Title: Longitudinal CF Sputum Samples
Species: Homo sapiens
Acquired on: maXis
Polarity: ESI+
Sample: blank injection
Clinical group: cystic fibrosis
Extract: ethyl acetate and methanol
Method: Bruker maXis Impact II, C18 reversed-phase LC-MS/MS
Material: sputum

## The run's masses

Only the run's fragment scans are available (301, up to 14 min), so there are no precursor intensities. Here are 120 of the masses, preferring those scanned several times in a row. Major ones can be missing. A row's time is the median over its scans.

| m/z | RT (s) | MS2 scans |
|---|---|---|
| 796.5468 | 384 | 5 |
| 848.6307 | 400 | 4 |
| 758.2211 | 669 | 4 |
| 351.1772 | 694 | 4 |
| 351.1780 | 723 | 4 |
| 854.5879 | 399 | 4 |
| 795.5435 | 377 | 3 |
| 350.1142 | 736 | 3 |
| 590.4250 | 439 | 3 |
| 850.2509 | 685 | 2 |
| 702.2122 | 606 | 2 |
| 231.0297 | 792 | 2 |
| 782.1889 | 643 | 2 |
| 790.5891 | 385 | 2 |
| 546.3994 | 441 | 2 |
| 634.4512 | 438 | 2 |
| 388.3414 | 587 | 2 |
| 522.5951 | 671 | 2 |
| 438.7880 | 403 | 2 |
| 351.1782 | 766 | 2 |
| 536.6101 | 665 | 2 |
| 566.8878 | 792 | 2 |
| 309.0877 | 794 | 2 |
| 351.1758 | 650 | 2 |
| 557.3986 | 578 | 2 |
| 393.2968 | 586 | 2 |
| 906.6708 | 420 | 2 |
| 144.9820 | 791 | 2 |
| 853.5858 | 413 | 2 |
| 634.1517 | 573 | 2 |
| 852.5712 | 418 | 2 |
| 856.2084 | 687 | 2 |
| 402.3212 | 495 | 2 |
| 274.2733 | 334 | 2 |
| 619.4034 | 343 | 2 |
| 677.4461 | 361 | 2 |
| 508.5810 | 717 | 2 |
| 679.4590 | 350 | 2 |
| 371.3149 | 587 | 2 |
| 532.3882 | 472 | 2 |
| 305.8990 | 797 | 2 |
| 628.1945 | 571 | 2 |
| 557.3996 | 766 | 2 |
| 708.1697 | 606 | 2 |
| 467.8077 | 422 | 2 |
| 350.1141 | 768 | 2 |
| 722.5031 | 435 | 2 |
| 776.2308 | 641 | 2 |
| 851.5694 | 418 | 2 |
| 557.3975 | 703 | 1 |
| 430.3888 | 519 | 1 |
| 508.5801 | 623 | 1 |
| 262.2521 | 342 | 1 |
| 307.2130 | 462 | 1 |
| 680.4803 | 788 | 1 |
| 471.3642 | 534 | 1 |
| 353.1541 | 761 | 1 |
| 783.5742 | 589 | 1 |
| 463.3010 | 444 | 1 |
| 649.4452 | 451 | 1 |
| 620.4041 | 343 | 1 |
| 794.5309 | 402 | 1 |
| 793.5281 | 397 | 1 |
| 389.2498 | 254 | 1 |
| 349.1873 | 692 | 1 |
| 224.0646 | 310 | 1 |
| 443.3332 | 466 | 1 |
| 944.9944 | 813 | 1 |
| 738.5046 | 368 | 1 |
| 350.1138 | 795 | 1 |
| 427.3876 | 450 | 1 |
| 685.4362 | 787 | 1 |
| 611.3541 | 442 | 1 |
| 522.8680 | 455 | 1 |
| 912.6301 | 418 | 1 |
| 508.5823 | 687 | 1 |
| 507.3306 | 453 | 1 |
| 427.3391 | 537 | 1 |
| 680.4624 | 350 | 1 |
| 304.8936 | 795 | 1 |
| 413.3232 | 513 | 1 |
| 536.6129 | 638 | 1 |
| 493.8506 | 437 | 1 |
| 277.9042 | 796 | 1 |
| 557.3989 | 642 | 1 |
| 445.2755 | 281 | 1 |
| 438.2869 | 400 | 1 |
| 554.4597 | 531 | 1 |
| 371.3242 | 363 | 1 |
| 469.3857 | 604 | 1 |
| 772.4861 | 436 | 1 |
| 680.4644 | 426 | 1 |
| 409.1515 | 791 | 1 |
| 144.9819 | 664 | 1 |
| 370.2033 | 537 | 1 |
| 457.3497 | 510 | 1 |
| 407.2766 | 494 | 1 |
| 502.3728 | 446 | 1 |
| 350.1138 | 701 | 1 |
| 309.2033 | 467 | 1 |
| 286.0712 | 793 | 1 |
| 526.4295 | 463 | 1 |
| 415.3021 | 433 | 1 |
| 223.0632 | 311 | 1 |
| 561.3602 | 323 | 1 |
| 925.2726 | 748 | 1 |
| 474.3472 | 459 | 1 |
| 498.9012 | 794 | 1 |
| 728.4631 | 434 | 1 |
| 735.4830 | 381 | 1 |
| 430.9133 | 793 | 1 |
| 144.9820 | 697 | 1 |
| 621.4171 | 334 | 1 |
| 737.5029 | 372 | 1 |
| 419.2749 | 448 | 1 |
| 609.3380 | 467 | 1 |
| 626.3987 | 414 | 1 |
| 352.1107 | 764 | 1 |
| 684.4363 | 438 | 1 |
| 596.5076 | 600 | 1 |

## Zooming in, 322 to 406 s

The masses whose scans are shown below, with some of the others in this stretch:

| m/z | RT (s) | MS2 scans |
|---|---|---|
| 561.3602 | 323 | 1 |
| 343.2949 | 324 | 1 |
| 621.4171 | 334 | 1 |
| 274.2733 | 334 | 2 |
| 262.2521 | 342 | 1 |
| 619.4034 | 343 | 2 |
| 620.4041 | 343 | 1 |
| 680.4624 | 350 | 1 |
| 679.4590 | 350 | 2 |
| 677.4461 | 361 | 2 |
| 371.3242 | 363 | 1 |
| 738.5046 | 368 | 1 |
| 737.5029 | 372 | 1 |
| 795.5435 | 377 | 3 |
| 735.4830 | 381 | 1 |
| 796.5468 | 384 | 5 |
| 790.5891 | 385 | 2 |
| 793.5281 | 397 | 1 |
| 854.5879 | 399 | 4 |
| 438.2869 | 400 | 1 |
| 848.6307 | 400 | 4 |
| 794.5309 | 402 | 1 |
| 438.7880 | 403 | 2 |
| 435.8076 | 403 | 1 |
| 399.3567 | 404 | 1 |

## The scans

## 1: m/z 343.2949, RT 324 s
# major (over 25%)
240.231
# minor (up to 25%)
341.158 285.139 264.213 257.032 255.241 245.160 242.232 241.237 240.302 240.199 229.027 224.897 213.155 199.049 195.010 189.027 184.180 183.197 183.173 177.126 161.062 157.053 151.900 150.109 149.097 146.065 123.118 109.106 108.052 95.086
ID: Composition C19H39N2O3+; not identified further. Estimated probability 1.00.
Peak assignments: 95.086: C7H11+; 183.173: C12H23O+; 240.231: C15H30NO+

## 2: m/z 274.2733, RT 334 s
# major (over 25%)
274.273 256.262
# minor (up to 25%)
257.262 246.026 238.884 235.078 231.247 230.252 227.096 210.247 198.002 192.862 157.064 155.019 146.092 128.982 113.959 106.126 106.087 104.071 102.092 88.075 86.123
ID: Ion C16H36NO2+, likely [M+H]+ of C16H35NO2; structure open.

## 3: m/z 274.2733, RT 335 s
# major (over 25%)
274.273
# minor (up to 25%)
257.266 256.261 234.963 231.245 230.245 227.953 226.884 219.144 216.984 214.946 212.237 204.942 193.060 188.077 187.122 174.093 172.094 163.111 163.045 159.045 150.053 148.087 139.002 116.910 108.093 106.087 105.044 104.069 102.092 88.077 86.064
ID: Ion C16H36NO2+, likely [M+H]+ of C16H35NO2; structure open. Estimated probability 0.88.
Candidates, with the chance of each: Lauryldiethanolamine, CCCCCCCCCCCCN(CCO)CCO as [M+H]+ 25%; Palmitic acid, CCCCCCCCCCCCCCCC(=O)O as [M+NH4]+ 21%; something else 54%
Peak assignments: 88.077: C4H10NO+; 102.092: C5H12NO+; 106.087: C4H12NO2+; 212.237: C14H30N+ (C2H6O2 lost); 230.245: C14H32NO+ (C2H4O lost); 256.261: C16H34NO+ (H2O lost); 274.273: precursor

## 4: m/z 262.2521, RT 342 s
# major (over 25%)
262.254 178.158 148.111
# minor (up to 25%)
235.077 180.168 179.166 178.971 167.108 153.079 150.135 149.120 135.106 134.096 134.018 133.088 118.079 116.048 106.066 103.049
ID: Ion C18H32N+, likely [M+H]+ of C18H31N; structure open. Estimated probability 0.72.
Candidates for C18H32N [M]+, with the chance of each: 3,5-diethyl-1-hexyl-2-propylpyridin-1-ium, CCCCCC[n+]1cc(CC)cc(CC)c1CCC 14%; 1-hexyl-2,4-dimethyl-6-pentylpyridin-1-ium, CCCCCC[n+]1c(C)cc(C)cc1CCCCC 3%; something else 83%
Peak assignments: 106.066: C7H8N+; 134.096: C9H12N+; 148.111: C10H14N+; 178.158: C12H20N+ (C6H12 lost); 262.254: precursor

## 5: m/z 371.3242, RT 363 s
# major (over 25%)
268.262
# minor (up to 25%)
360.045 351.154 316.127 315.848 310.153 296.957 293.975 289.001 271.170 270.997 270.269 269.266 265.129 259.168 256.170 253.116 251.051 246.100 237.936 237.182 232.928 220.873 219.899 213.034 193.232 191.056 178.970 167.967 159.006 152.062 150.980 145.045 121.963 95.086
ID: Composition C21H43N2O3+; not identified further. A better scan would help confirm this. Estimated probability 0.94.
Peak assignments: 95.086: C7H11+; 268.262: C17H34NO+

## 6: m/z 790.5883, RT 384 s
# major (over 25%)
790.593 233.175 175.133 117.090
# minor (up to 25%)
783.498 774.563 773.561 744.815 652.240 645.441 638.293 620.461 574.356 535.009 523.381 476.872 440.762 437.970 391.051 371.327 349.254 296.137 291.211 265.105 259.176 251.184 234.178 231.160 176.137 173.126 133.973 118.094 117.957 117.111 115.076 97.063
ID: [M+NH4]+ of C39H80O14, probably CC(O)COC(C)COC(C)COC(C)COC(C)COC(C)COC(C)COC(C)COC(C)COC(C)COC(C)COC(C)COC(C)CO. Estimated probability 0.71.
Candidates for C39H80O14 [M+NH4]+, with the chance of each: CC(O)COC(C)COC(C)COC(C)COC(C)COC(C)COC(C)COC(C)COC(C)COC(C)COC(C)COC(C)COC(C)CO 71%; something else 29%
Peak assignments: 115.076: C6H11O2+; 117.090: C6H13O2+; 175.133: C9H19O3+; 231.160: C12H23O4+; 233.175: C12H25O4+; 265.105: C14H17O5+; 291.211: C22H27+; 349.254: C25H33O+; 773.561: C39H81O14+ (NH3 lost); 790.593: precursor

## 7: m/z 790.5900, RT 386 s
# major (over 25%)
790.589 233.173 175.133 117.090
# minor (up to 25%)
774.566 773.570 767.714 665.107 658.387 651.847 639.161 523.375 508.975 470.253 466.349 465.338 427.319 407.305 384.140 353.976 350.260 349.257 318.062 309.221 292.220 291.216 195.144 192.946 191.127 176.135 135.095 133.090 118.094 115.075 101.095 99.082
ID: [M+NH4]+ of C39H80O14, probably CC(O)COC(C)COC(C)COC(C)COC(C)COC(C)COC(C)COC(C)COC(C)COC(C)COC(C)COC(C)COC(C)CO. Estimated probability 0.71. Likely class: Organooxygen compounds.
Candidates for C39H80O14 [M+NH4]+, with the chance of each: CC(O)COC(C)COC(C)COC(C)COC(C)COC(C)COC(C)COC(C)COC(C)COC(C)COC(C)COC(C)COC(C)CO 71%; something else 29%
Peak assignments: 101.095: C6H13O+; 115.075: C6H11O2+; 117.090: C6H13O2+; 175.133: C9H19O3+; 233.173: C12H25O4+; 291.216: C15H31O5+; 349.257: C18H37O6+; 427.319: C28H43O3+; 790.589: precursor

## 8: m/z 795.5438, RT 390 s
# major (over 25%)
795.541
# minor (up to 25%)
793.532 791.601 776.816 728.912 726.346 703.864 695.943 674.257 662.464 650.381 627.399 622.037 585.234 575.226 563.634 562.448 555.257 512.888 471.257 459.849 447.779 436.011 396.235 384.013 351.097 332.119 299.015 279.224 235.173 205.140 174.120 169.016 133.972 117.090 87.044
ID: Composition C39H80NaO14+; not identified further. Another ion of the same compound would help confirm this.

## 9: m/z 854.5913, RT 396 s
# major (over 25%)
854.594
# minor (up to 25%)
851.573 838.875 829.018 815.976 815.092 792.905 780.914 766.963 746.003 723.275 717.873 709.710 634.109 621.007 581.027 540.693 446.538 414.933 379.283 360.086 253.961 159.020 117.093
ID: Tentative composition C45H86NNaO10P+. Another ion of the same compound would help confirm this.

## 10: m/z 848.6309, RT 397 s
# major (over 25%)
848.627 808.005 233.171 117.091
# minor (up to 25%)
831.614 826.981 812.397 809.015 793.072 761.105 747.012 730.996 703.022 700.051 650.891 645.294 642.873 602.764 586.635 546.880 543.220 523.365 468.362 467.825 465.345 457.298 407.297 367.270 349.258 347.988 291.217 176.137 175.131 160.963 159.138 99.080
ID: Composition C42H90NO15+; not identified further. A better scan would help confirm this.

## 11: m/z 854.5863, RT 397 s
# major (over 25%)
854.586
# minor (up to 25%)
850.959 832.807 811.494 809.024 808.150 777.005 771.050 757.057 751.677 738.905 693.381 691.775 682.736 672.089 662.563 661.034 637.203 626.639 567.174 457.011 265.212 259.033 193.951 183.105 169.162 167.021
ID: Tentative composition C45H86NNaO10P+. Another ion of the same compound would help confirm this.

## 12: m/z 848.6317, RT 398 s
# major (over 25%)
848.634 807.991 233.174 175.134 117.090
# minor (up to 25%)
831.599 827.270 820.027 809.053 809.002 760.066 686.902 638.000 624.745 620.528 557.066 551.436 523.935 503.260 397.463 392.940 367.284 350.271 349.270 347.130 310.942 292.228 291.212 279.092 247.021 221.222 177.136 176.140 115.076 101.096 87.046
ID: [M+NH4]+ of C42H86O15, probably CC(O)COC(C)COC(C)COC(C)COC(C)COC(C)COC(C)COC(C)COC(C)COC(C)COC(C)COC(C)COC(C)COC(C)CO. A better scan would help confirm this. Estimated probability 0.73.
Candidates for C42H86O15 [M+NH4]+, with the chance of each: CC(O)COC(C)COC(C)COC(C)COC(C)COC(C)COC(C)COC(C)COC(C)COC(C)COC(C)COC(C)COC(C)COC(C)CO 73%; something else 27%
Peak assignments: 101.096: C6H13O+; 115.076: C6H11O2+; 117.090: C6H13O2+; 175.134: C9H19O3+; 233.174: C12H25O4+; 247.021: C12H7O6+; 291.212: C22H27+; 292.228: C18H30NO2+; 349.270: C22H37O3+; 350.271: C21H36NO3+; 367.284: C22H39O4+; 831.599: C42H87O15+ (NH3 lost); 848.634: precursor

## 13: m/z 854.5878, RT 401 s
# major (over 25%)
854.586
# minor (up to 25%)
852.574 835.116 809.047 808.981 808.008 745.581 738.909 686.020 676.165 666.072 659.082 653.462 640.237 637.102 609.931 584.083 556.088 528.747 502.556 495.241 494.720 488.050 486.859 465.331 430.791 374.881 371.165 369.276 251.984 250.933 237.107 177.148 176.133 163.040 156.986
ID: Tentative composition C45H86NNaO10P+. Another ion of the same compound would help confirm this.

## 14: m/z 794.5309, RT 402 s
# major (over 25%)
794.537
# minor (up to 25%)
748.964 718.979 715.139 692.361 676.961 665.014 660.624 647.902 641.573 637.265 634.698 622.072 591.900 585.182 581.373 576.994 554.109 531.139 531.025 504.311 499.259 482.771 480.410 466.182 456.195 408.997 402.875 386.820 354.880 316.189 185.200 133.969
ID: Tentative composition C44H77NO9P+. Another ion of the same compound would help confirm this.

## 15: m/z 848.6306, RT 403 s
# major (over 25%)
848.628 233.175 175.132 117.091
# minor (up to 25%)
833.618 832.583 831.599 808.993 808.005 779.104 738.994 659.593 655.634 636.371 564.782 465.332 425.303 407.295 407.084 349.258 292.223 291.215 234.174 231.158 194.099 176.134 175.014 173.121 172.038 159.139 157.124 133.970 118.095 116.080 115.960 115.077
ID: [M+NH4]+ of C42H86O15, probably CC(O)COC(C)COC(C)COC(C)COC(C)COC(C)COC(C)COC(C)COC(C)COC(C)COC(C)COC(C)COC(C)COC(C)CO. Estimated probability 0.71.
Candidates for C42H86O15 [M+NH4]+, with the chance of each: CC(O)COC(C)COC(C)COC(C)COC(C)COC(C)COC(C)COC(C)COC(C)COC(C)COC(C)COC(C)COC(C)COC(C)CO 71%; something else 29%
Peak assignments: 117.091: C6H13O2+; 159.139: C9H19O2+; 175.132: C9H19O3+; 231.158: C12H23O4+; 233.175: C12H25O4+; 291.215: C15H31O5+; 349.258: C18H37O6+; 407.295: C28H39O2+; 831.599: C42H87O15+ (NH3 lost); 848.628: precursor

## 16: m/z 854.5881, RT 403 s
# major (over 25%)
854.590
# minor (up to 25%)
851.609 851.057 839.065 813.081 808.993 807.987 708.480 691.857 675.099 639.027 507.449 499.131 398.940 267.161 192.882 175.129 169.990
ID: Tentative composition C45H86NNaO10P+. Another ion of the same compound would help confirm this.

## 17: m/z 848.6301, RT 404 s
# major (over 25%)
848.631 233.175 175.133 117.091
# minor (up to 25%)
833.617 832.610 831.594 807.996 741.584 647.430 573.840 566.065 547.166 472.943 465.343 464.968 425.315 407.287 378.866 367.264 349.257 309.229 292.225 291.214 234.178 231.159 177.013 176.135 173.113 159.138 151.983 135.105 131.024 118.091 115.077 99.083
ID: [M+NH4]+ of C42H86O15, probably CC(O)COC(C)COC(C)COC(C)COC(C)COC(C)COC(C)COC(C)COC(C)COC(C)COC(C)COC(C)COC(C)COC(C)CO. Estimated probability 0.73.
Candidates for C42H86O15 [M+NH4]+, with the chance of each: CC(O)COC(C)COC(C)COC(C)COC(C)COC(C)COC(C)COC(C)COC(C)COC(C)COC(C)COC(C)COC(C)COC(C)CO 73%; something else 27%
Peak assignments: 117.091: C6H13O2+; 159.138: C9H19O2+; 175.133: C9H19O3+; 233.175: C12H25O4+; 291.214: C15H31O5+; 292.225: C18H30NO2+; 349.257: C18H37O6+; 465.343: C24H49O8+; 831.594: C42H87O15+ (NH3 lost); 848.631: precursor

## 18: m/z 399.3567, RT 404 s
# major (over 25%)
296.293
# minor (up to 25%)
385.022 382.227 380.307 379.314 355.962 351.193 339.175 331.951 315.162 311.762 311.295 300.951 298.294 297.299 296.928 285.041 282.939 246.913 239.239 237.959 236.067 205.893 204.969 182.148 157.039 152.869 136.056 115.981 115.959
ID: Likely pendecamaine, CCCCCCCCCCCCCCCC(=O)NCCC[N+](C)(C)CC(=O)[O-] or a close isomer (C23H46N2O3, [M+H]+). Estimated probability 0.73.
Peak assignments: 296.293: C19H38NO+; 311.295: C20H39O2+ (C3H8N2O lost)

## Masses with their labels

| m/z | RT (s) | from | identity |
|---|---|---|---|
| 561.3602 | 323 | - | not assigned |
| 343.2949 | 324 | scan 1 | C19H39N2O3+ |
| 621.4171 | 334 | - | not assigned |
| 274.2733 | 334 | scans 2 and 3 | probably C16H35NO2 [M+H]+ |
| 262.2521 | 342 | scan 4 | probably C18H31N [M+H]+ |
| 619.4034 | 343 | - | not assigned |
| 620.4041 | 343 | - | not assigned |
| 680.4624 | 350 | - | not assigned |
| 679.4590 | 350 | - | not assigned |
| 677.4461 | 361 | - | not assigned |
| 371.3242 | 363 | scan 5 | probably C21H43N2O3+ |
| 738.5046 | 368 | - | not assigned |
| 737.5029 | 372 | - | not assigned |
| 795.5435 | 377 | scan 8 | probably C39H80NaO14+ |
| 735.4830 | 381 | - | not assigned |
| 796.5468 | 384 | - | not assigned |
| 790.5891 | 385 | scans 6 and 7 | likely CC(O)COC(C)COC(C)COC(C)COC(C)COC(C)COC(C)COC(C)COC(C)COC(C)COC(C)COC(C)COC(C)CO, C39H80O14 [M+NH4]+, usually a lab contaminant |
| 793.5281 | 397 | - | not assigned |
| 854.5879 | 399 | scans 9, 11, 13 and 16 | tentatively C45H86NNaO10P+ |
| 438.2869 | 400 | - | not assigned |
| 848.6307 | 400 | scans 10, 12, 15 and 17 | likely CC(O)COC(C)COC(C)COC(C)COC(C)COC(C)COC(C)COC(C)COC(C)COC(C)COC(C)COC(C)COC(C)COC(C)CO, C42H86O15 [M+NH4]+, usually a lab contaminant |
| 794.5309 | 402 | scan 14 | tentatively C44H77NO9P+ |
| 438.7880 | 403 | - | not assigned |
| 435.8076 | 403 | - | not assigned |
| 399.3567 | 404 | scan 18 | likely pendecamaine or an isomer, C23H46N2O3 [M+H]+, usually a lab contaminant |